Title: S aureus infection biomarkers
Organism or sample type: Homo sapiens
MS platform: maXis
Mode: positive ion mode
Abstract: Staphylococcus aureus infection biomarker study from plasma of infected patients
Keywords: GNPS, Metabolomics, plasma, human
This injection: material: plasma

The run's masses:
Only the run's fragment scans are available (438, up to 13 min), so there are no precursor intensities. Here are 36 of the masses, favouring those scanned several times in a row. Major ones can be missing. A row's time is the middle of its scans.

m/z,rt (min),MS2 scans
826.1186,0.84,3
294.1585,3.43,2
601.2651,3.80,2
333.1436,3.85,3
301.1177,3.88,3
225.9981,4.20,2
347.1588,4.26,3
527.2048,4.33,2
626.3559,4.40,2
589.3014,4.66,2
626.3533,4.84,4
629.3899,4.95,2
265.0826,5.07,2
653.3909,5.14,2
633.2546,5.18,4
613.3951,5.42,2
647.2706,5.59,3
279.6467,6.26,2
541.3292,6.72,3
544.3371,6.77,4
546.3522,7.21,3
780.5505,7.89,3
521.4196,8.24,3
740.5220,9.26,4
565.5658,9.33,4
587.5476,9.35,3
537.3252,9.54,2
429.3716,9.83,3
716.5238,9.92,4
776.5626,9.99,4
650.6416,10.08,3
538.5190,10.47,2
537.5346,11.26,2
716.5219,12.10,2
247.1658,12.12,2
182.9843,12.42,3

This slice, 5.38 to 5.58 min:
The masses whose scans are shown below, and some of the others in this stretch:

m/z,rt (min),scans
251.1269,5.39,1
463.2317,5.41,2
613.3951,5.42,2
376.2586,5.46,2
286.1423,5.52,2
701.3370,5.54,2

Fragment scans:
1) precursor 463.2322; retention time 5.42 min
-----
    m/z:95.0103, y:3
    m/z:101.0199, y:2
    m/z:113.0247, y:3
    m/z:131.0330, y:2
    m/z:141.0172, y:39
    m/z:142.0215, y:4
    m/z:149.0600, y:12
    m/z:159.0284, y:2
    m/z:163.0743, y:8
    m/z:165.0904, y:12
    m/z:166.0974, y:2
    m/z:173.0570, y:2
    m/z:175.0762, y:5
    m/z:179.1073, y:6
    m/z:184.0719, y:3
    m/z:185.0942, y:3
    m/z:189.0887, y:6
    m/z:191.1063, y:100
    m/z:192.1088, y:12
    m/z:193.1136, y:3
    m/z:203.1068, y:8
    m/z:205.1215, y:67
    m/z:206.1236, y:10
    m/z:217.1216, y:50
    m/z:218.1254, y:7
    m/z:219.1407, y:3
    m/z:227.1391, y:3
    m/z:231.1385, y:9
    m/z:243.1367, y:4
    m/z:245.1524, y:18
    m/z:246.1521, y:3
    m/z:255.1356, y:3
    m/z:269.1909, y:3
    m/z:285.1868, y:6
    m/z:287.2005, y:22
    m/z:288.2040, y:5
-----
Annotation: Composition C25H35O8+; not identified further.
Annotated peaks:
141.0172: C6H5O4+
149.0600: C9H9O2+
163.0743: C10H11O2+
165.0904: C10H13O2+
179.1073: C11H15O2+
191.1063: C12H15O2+
203.1068: C13H15O2+
205.1215: C13H17O2+
217.1216: C14H17O2+
231.1385: C15H19O2+
245.1524: C16H21O2+
287.2005: C19H27O2+ loss of C6H8O6

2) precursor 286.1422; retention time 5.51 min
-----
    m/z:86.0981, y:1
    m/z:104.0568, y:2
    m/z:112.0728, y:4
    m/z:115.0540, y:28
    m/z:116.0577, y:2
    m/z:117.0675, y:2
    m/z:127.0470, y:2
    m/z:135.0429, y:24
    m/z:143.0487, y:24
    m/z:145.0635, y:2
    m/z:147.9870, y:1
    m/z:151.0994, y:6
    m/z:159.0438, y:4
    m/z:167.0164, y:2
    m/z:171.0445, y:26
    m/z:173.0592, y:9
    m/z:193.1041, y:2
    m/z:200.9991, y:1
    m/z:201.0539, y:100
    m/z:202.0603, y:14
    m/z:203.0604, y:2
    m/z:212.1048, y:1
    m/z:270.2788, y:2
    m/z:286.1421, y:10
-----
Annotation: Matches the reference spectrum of Piperine. Formula C17H19NO3, ion [M+H]+, structure O=C(C=CC=Cc1ccc2c(c1)OCO2)N1CCCCC1. Compound class: Alkaloids and derivatives.
Annotated peaks:
115.0540: C9H7+ loss of C8H13NO3
135.0429: C8H7O2+ loss of C9H13NO
143.0487: C10H7O+ loss of C7H13NO2
145.0635: C10H9O+ loss of C7H11NO2
159.0438: C10H7O2+ loss of C7H13NO
171.0445: C11H7O2+ loss of C6H13NO
173.0592: C11H9O2+ from *C=CC=Cc1ccc2c(c1)OCO2
201.0539: C12H9O3+ from *C(=O)C=CC=Cc1ccc2c(c1)OCO2
286.1421: precursor

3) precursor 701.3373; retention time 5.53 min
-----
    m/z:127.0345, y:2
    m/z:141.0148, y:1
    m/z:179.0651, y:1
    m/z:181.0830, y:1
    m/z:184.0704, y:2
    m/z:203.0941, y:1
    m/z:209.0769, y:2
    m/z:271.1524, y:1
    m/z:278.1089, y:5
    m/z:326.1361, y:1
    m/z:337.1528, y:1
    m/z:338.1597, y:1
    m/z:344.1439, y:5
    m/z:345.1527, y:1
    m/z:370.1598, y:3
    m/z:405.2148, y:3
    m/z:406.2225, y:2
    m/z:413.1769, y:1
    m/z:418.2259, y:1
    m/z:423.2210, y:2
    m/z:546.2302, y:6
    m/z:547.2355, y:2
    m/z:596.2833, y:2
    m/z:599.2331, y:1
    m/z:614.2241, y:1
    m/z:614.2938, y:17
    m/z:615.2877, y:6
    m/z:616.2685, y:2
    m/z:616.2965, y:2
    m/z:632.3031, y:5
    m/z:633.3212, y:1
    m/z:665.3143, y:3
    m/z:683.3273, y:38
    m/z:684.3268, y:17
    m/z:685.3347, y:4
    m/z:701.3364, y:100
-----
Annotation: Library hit: Posaconazole; C37H42F2N8O4; [M+H]+; CCC(C(C)O)n1ncn(-c2ccc(N3CCN(c4ccc(OCC5COC(Cn6cncn6)(c6ccc(F)cc6F)C5)cc4)CC3)cc2)c1=O. (Organoheterocyclic compounds > Diazinanes).
Annotated peaks:
127.0345: C7H5F2+
179.0651: C11H9F2+
599.2331: C31H29F2N8O3+ loss of C6H14O
614.2938: C35H38F2N5O3+ loss of C2H5N3O
632.3031: C35H40F2N5O4+ loss of C2H3N3
665.3143: C37H39F2N8O2+ loss of 2 H2O
683.3273: C37H41F2N8O3+ loss of H2O
684.3268: C37H42F2N8O3+•
701.3364: precursor

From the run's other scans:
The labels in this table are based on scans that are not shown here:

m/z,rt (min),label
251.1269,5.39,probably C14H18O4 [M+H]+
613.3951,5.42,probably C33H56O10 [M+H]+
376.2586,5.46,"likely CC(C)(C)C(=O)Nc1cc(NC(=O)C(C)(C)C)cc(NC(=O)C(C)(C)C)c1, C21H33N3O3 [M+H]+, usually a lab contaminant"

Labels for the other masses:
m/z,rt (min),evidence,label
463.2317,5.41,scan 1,C25H35O8+
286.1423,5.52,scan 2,"putatively Piperine, C17H19NO3 [M+H]+"
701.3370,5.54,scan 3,"putatively Posaconazole, C37H42F2N8O4 [M+H]+"